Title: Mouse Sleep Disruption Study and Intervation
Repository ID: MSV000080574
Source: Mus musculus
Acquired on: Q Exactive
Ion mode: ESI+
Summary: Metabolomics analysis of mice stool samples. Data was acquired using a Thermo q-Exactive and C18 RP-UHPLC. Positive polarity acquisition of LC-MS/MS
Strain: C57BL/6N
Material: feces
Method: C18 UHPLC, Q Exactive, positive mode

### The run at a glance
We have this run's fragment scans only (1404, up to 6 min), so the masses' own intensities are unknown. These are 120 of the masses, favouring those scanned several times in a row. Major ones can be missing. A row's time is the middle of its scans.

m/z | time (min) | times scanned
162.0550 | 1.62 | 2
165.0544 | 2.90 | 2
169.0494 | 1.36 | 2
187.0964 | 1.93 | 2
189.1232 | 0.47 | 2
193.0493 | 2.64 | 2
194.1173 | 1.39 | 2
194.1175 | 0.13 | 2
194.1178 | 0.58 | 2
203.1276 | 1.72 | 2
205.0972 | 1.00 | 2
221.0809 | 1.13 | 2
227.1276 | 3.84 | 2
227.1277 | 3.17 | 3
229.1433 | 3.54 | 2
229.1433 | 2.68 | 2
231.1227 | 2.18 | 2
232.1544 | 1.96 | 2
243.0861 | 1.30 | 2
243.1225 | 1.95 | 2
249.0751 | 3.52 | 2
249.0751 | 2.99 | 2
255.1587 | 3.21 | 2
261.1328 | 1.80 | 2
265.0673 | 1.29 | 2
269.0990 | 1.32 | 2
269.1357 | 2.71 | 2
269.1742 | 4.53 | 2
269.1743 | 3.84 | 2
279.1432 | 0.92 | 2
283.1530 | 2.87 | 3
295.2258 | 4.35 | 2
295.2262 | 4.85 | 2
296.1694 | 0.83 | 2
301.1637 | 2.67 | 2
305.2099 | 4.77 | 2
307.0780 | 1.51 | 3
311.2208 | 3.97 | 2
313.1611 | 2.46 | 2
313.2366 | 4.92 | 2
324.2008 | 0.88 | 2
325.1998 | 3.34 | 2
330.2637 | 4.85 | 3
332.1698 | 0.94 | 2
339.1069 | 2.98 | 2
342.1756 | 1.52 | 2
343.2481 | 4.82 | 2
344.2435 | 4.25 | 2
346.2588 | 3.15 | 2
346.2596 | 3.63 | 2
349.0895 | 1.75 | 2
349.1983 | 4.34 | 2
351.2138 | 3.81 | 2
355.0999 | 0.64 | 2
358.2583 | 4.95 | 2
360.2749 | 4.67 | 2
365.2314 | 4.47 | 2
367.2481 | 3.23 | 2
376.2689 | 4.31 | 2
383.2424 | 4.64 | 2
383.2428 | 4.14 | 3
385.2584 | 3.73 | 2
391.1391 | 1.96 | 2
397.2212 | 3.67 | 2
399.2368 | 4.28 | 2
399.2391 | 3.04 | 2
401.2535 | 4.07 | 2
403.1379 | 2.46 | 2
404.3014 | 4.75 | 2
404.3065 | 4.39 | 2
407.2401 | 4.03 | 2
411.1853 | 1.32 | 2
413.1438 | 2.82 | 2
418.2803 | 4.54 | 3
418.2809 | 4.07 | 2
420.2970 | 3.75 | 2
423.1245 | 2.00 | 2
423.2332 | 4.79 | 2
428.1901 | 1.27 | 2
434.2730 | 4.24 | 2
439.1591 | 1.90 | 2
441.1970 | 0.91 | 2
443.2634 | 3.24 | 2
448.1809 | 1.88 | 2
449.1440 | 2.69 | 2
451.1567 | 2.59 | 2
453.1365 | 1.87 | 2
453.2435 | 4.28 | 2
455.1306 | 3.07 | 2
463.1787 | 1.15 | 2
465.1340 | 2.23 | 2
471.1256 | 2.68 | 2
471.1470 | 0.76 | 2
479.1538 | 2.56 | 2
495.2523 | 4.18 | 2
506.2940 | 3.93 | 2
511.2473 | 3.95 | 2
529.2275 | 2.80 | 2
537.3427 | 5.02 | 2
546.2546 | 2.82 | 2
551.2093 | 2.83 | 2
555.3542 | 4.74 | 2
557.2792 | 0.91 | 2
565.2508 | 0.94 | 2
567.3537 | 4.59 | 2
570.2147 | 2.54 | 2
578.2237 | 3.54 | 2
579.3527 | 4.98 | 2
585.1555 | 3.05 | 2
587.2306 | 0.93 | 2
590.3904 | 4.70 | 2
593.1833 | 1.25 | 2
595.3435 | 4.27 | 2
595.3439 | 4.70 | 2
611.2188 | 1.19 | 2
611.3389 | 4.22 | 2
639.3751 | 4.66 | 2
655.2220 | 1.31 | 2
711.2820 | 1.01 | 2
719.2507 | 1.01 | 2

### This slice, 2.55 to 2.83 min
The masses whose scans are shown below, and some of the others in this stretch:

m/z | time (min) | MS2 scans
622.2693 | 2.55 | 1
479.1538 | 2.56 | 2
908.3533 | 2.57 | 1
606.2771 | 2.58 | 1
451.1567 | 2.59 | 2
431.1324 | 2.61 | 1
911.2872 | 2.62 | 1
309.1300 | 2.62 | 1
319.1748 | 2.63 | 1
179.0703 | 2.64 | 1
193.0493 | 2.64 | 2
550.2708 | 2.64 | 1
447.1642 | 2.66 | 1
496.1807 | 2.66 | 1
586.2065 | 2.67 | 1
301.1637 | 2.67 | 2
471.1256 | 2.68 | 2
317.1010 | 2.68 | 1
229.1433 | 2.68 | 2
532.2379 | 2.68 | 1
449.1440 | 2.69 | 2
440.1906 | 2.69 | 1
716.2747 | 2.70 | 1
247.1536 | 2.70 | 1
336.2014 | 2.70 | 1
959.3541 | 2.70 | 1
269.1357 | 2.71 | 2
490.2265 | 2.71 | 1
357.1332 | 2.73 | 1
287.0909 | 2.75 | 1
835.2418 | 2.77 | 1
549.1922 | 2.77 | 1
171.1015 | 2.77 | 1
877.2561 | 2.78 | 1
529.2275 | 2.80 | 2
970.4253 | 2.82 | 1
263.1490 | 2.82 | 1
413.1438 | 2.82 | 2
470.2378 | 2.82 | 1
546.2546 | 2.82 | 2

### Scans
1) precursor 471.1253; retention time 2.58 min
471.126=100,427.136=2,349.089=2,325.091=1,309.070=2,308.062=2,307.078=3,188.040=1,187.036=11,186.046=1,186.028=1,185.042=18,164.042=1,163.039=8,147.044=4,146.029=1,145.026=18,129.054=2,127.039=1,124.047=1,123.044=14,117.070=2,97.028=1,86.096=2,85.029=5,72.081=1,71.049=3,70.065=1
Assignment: Composition C22H24NaO10+; not identified further. Confidence 0.99.
Assigned peaks: 71.049 = C4H7O+ | 85.029 = C4H5O2+ | 97.028 = C5H5O2+ | 117.070 = C9H9+ | 123.044 = C7H7O2+ | 129.054 = C6H9O3+ | 145.026 = C7H6NaO2+ | 147.044 = C9H7O2+ | 163.039 = C9H7O3+ | 185.042 = C6H10NaO5+ | 187.036 = C9H8NaO3+ | 307.078 = C13H16NaO7+ | 349.089 = C15H18NaO8+ | 427.136 = C21H24NaO8+ (loss of CO2) | 471.126 = C22H24NaO10+ precursor

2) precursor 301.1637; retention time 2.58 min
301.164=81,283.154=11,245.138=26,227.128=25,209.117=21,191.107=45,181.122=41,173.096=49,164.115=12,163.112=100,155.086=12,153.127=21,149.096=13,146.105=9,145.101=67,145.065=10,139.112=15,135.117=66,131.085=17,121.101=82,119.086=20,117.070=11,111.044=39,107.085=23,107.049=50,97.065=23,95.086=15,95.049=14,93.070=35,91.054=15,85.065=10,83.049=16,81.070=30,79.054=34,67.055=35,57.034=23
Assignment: Composition C15H25O6+; not identified further. Confidence 0.99.
Assigned peaks: 57.034 = C3H5O+ | 67.055 = C5H7+ | 79.054 = C6H7+ | 81.070 = C6H9+ | 83.049 = C5H7O+ | 85.065 = C5H9O+ | 91.054 = C7H7+ | 93.070 = C7H9+ | 95.049 = C6H7O+ | 95.086 = C7H11+ | 97.065 = C6H9O+ | 107.049 = C7H7O+ | 107.085 = C8H11+ | 111.044 = C6H7O2+ | 117.070 = C9H9+ | 119.086 = C9H11+ | 121.101 = C9H13+ | 131.085 = C10H11+ | 135.117 = C10H15+ | 139.112 = C9H15O+ | 145.065 = C10H9O+ | 145.101 = C11H13+ | 149.096 = C10H13O+ | 153.127 = C10H17O+ | 155.086 = C12H11+ | 163.112 = C11H15O+ | 173.096 = C12H13O+ | 181.122 = C11H17O2+ | 191.107 = C12H15O2+ | 209.117 = C12H17O3+ (loss of C3H8O3) | 227.128 = C12H19O4+ (loss of C3H6O2) | 245.138 = C12H21O5+ (loss of C3H4O) | 283.154 = C15H23O5+ (loss of H2O) | 301.164 = C15H25O6+ precursor

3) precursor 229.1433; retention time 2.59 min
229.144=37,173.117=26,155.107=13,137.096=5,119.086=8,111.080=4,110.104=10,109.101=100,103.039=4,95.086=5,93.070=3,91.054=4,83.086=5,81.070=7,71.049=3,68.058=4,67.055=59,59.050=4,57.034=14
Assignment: C12H21O4+; most likely C12H20O4 as [M+H]+. No structure assigned. Confidence 0.96.
Assigned peaks: 57.034 = C3H5O+ | 59.050 = C3H7O+ | 67.055 = C5H7+ | 81.070 = C6H9+ | 83.086 = C6H11+ | 95.086 = C7H11+ | 109.101 = C8H13+ | 111.080 = C7H11O+ | 119.086 = C9H11+ | 137.096 = C9H13O+ (loss of C3H8O3) | 155.107 = C9H15O2+ (loss of C3H6O2) | 173.117 = C9H17O3+ (loss of C3H4O) | 229.144 = C12H21O4+ precursor

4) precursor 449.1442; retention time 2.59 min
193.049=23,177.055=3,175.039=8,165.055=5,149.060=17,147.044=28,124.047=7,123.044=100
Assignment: C22H25O10+; most likely C22H24O10 as [M+H]+. No structure assigned. Confidence 0.74.
Assigned peaks: 123.044 = C7H7O2+ | 147.044 = C9H7O2+ | 149.060 = C9H9O2+ | 165.055 = C9H9O3+ | 175.039 = C10H7O3+ | 193.049 = C10H9O4+

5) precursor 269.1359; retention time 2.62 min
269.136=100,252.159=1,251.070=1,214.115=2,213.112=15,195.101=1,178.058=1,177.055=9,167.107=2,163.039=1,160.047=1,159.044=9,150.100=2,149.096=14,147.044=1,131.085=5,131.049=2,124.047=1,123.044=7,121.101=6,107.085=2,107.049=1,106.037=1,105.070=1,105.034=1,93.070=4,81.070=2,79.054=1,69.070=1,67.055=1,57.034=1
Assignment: Best ion formula, uncertain: C12H22NaO5+. Another ion of the same compound would help confirm this. Confidence 0.55.
Assigned peaks: 57.034 = C3H5O+ | 67.055 = C5H7+ | 69.070 = C5H9+ | 79.054 = C6H7+ | 81.070 = C6H9+ | 93.070 = C7H9+ | 105.034 = C7H5O+ | 105.070 = C8H9+ | 107.049 = C7H7O+ | 107.085 = C8H11+ | 121.101 = C9H13+ | 123.044 = C7H7O2+ | 131.049 = C9H7O+ | 131.085 = C10H11+ | 149.096 = C10H13O+ | 167.107 = C10H15O2+ | 195.101 = C11H15O3+ | 213.112 = C11H17O4+ | 269.136 = C12H22NaO5+ precursor

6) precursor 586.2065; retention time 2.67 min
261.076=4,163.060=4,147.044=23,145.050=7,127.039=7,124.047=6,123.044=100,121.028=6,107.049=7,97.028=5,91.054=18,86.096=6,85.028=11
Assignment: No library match. Ranked ion formulas (unconfirmed): C33H32NO9+, score 0.31. By mass alone: 91.054 C7H7+, 86.096 C5H12N+, 85.028 C4H5O2+. Possible markers: 91.054 (benzyl or tropylium).

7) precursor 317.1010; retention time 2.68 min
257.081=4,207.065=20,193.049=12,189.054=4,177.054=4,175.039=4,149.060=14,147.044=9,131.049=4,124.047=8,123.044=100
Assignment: Composition C17H17O6+; not identified further. Confidence 0.90.
Assigned peaks: 123.044 = C7H7O2+ | 131.049 = C9H7O+ | 147.044 = C9H7O2+ | 149.060 = C9H9O2+ | 175.039 = C10H7O3+ | 177.054 = C10H9O3+ | 193.049 = C10H9O4+ | 207.065 = C11H11O4+

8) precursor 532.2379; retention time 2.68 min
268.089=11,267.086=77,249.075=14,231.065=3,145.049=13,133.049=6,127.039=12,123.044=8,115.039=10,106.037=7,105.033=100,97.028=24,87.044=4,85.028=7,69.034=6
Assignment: C24H38NO12+; most likely C24H34O12 as [M+NH4]+. No structure assigned. Confidence 0.82.
Assigned peaks: 69.034 = C4H5O+ | 85.028 = C4H5O2+ | 97.028 = C5H5O2+ | 105.033 = C7H5O+ | 115.039 = C5H7O3+ | 123.044 = C7H7O2+ | 127.039 = C6H7O3+ | 133.049 = C5H9O4+ | 145.049 = C6H9O4+ | 249.075 = C13H13O5+ | 267.086 = C13H15O6+

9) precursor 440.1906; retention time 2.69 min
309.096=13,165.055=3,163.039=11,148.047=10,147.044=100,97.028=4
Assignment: Best ion formula, uncertain: C21H30NO9+. Confidence 0.66.
Assigned peaks: 97.028 = C5H5O2+ | 147.044 = C9H7O2+ | 163.039 = C9H7O3+ | 309.096 = C15H17O7+

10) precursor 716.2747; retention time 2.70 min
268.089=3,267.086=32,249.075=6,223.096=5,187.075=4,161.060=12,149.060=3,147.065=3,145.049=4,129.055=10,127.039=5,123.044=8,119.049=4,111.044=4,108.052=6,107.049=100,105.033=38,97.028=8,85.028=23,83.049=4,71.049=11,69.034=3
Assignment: C32H46NO17+; most likely C32H42O17 as [M+NH4]+. No structure assigned. Confidence 0.82.
Assigned peaks: 71.049 = C4H7O+ | 83.049 = C5H7O+ | 85.028 = C4H5O2+ | 97.028 = C5H5O2+ | 105.033 = C7H5O+ | 107.049 = C7H7O+ | 111.044 = C6H7O2+ | 123.044 = C7H7O2+ | 127.039 = C6H7O3+ | 129.055 = C6H9O3+ | 145.049 = C6H9O4+ | 161.060 = C10H9O2+ | 187.075 = C12H11O2+ | 223.096 = C12H15O4+ | 249.075 = C13H13O5+ | 267.086 = C13H15O6+

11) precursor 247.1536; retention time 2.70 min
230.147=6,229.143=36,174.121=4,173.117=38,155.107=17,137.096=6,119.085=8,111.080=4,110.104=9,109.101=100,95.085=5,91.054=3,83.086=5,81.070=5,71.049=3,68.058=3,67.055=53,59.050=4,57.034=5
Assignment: Tentatively the lipid MG 9:1;O (C12H22O5, [M+H]+). Confidence 0.61.
Assigned peaks: 57.034 = C3H5O+ | 67.055 = C5H7+ | 81.070 = C6H9+ | 83.086 = C6H11+ | 95.085 = C7H11+ | 109.101 = C8H13+ | 119.085 = C9H11+ | 137.096 = C9H13O+ | 155.107 = C9H15O2+ (loss of C3H8O3) | 173.117 = C9H17O3+ (loss of C3H6O2) | 229.143 = C12H21O4+ (loss of H2O)

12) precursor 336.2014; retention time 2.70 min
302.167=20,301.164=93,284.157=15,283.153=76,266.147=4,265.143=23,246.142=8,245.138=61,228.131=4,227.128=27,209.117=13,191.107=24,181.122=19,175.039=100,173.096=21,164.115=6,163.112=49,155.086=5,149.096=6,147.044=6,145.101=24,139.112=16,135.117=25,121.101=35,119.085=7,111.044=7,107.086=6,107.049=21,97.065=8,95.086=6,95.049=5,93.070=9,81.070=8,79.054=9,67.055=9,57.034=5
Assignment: C15H30NO7+; most likely C15H26O7 as [M+NH4]+. No structure assigned. Confidence 0.96.
Assigned peaks: 57.034 = C3H5O+ | 67.055 = C5H7+ | 79.054 = C6H7+ | 81.070 = C6H9+ | 93.070 = C7H9+ | 95.049 = C6H7O+ | 95.086 = C7H11+ | 97.065 = C6H9O+ | 107.049 = C7H7O+ | 107.086 = C8H11+ | 111.044 = C6H7O2+ | 119.085 = C9H11+ | 121.101 = C9H13+ | 135.117 = C10H15+ | 139.112 = C9H15O+ | 145.101 = C11H13+ | 147.044 = C9H7O2+ | 149.096 = C10H13O+ | 155.086 = C12H11+ | 163.112 = C11H15O+ | 173.096 = C12H13O+ | 175.039 = C10H7O3+ | 181.122 = C11H17O2+ | 191.107 = C12H15O2+ | 209.117 = C12H17O3+ | 227.128 = C12H19O4+ | 245.138 = C12H21O5+ (loss of C3H9NO2) | 265.143 = C15H21O4+ | 283.153 = C15H23O5+ (loss of 2 H2O + NH3) | 301.164 = C15H25O6+ (loss of H2O + NH3)

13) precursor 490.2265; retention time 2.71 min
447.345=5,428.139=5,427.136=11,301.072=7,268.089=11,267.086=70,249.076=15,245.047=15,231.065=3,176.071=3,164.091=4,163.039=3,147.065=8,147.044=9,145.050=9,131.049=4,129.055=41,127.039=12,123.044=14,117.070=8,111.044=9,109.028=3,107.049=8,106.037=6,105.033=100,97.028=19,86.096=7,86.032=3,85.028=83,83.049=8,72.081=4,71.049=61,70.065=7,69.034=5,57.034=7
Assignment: C22H36NO11+; most likely C22H32O11 as [M+NH4]+. No structure assigned. Confidence 0.99.
Assigned peaks: 57.034 = C3H5O+ | 69.034 = C4H5O+ | 71.049 = C4H7O+ | 83.049 = C5H7O+ | 85.028 = C4H5O2+ | 97.028 = C5H5O2+ | 105.033 = C7H5O+ | 107.049 = C7H7O+ | 111.044 = C6H7O2+ | 117.070 = C9H9+ | 123.044 = C7H7O2+ | 127.039 = C6H7O3+ | 129.055 = C6H9O3+ | 145.050 = C6H9O4+ | 147.044 = C9H7O2+ | 147.065 = C6H11O4+ | 164.091 = C6H14NO4+ | 249.076 = C13H13O5+ | 267.086 = C13H15O6+

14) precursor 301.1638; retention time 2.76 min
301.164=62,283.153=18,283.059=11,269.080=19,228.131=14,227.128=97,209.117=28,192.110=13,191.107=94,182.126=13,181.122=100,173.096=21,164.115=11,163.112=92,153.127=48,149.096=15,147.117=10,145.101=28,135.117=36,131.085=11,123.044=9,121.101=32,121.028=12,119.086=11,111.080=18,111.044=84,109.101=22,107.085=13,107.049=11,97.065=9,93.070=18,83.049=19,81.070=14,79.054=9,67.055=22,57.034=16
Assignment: Appears at about the same time as scan 12, and together they fit one molecule, C15H26O7, as [M+NH4]+ there and [M+H-H2O]+ here. That would make the ion C15H25O6+.
Assigned peaks: 57.034 = C3H5O+ | 67.055 = C5H7+ | 79.054 = C6H7+ | 81.070 = C6H9+ | 83.049 = C5H7O+ | 93.070 = C7H9+ | 97.065 = C6H9O+ | 107.049 = C7H7O+ | 107.085 = C8H11+ | 109.101 = C8H13+ | 111.044 = C6H7O2+ | 111.080 = C7H11O+ | 119.086 = C9H11+ | 121.028 = C7H5O2+ | 121.101 = C9H13+ | 123.044 = C7H7O2+ | 131.085 = C10H11+ | 135.117 = C10H15+ | 145.101 = C11H13+ | 147.117 = C11H15+ | 149.096 = C10H13O+ | 153.127 = C10H17O+ | 163.112 = C11H15O+ | 173.096 = C12H13O+ | 181.122 = C11H17O2+ | 191.107 = C12H15O2+ | 209.117 = C12H17O3+ (loss of C3H8O3) | 227.128 = C12H19O4+ (loss of C3H6O2) | 283.153 = C15H23O5+ (loss of H2O) | 301.164 = C15H25O6+ precursor

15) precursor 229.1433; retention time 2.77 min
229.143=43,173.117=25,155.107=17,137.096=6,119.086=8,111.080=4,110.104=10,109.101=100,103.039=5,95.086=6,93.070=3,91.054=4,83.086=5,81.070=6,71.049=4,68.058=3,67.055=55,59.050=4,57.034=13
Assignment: Elutes with scan 11, and the two masses fit one molecule, C12H22O5, as [M+H]+ there and [M+H-H2O]+ here. The ion is then C12H21O4+.
Assigned peaks: 57.034 = C3H5O+ | 59.050 = C3H7O+ | 67.055 = C5H7+ | 81.070 = C6H9+ | 83.086 = C6H11+ | 95.086 = C7H11+ | 103.039 = C4H7O3+ | 109.101 = C8H13+ | 111.080 = C7H11O+ | 119.086 = C9H11+ | 137.096 = C9H13O+ (loss of C3H8O3) | 155.107 = C9H15O2+ (loss of C3H6O2) | 173.117 = C9H17O3+ (loss of C3H4O) | 229.143 = C12H21O4+ precursor

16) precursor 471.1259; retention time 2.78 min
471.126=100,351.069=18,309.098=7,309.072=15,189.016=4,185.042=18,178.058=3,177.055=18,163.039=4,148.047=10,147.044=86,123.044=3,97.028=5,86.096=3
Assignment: Appears at about the same time as scan 4, and together they fit one molecule, C22H24O10, as [M+H]+ there and [M+Na]+ here. So this ion is probably C22H24NaO10+.
Assigned peaks: 97.028 = C5H5O2+ | 147.044 = C9H7O2+ | 163.039 = C9H7O3+ | 177.055 = C10H9O3+ | 185.042 = C6H10NaO5+ | 189.016 = C8H6NaO4+ | 309.072 = C16H14NaO5+ | 309.098 = C15H17O7+ | 351.069 = C14H16NaO9+ | 471.126 = C22H24NaO10+ precursor

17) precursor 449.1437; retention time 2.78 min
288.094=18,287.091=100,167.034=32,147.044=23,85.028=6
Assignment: C22H25O10+; most likely C22H24O10 as [M+H]+. No structure assigned. Confidence 1.00. Likely class: Flavonoids.
Candidates for C22H24O10 [M+H]+, with the chance of each: 0.19 Sakuranin, COc1cc2c(c(OC3OC(CO)C(O)C(O)C3O)c1)C(=O)CC(c1ccc(O)cc1)O2 | 0.12 COc1cc(O)c2c(c1)OC(c1ccc(OC3OC(CO)C(O)C(O)C3O)cc1)CC2=O | 0.69 not listed
Assigned peaks: 85.028 = C4H5O2+ | 147.044 = C9H7O2+ | 167.034 = C8H7O4+ | 287.091 = C16H15O5+

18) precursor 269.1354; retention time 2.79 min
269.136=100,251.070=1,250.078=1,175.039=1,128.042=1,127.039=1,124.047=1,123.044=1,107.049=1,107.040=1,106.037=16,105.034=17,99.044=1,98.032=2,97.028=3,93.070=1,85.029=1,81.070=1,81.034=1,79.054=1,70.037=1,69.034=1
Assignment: Appears at about the same time as scan 11, and the two masses fit one molecule, C12H22O5, as [M+H]+ there and [M+Na]+ here. From this scan alone: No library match. Formula: undetermined. By mass alone: 85.029 C4H5O2+, 69.034 C4H5O+.

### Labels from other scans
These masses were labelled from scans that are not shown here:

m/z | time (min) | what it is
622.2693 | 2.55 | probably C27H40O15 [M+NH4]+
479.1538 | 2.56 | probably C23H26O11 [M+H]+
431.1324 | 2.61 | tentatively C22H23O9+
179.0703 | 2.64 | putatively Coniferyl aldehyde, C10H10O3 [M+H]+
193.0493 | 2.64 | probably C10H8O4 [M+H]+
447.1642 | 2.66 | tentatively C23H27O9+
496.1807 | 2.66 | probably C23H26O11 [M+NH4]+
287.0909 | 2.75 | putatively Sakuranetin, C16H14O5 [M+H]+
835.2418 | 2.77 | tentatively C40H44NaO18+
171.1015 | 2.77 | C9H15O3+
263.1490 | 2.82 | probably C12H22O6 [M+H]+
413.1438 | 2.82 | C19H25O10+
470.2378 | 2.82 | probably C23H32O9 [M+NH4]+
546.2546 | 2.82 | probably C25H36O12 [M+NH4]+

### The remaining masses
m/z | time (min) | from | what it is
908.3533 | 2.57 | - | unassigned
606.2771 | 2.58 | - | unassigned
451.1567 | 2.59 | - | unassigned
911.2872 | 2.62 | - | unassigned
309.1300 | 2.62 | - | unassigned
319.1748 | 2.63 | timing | probably [M+H]+ of the molecule that gives 336.2014 (C15H26O7)
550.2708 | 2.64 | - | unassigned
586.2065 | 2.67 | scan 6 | unassigned
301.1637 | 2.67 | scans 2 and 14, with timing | probably [M+H-H2O]+ of the molecule that gives 336.2014 (C15H26O7)
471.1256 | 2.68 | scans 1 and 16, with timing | probably [M+Na]+ of the molecule that gives 449.1440 (C22H24O10)
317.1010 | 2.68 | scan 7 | C17H17O6+
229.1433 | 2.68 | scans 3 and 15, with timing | probably [M+H-H2O]+ of the molecule that gives 247.1536 (tentatively MG 9:1;O)
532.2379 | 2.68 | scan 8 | probably C24H34O12 [M+NH4]+
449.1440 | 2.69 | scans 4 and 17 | probably C22H24O10 [M+H]+
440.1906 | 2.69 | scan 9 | tentatively C21H30NO9+
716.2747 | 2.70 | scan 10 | probably C32H42O17 [M+NH4]+
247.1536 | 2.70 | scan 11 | tentatively MG 9:1;O, C12H22O5 [M+H]+
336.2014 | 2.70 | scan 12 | probably C15H26O7 [M+NH4]+
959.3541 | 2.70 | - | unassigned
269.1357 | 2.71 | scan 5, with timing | probably [M+Na]+ of the molecule that gives 247.1536 (tentatively MG 9:1;O)
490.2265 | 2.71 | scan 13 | probably C22H32O11 [M+NH4]+
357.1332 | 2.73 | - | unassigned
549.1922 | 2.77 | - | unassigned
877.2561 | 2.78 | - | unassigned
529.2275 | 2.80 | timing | probably [M+H]+ of the molecule that gives 546.2546 (C25H36O12)
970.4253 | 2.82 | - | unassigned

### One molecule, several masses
- At 2.69 min, 2 masses probably come from one molecule, C22H24O10: 449.1440 [M+H]+ and 471.1256 [M+Na]+.
- At 2.70 min, 3 masses probably come from one molecule, tentatively MG 9:1;O (C12H22O5): 247.1536 [M+H]+, 269.1357 [M+Na]+ and 229.1433 [M+H-H2O]+.
- At 2.70 min, 3 masses probably come from one molecule, C15H26O7: 336.2014 [M+NH4]+, 319.1748 [M+H]+ and 301.1637 [M+H-H2O]+.
- At 2.82 min, 2 masses probably come from one molecule, C25H36O12: 546.2546 [M+NH4]+ and 529.2275 [M+H]+.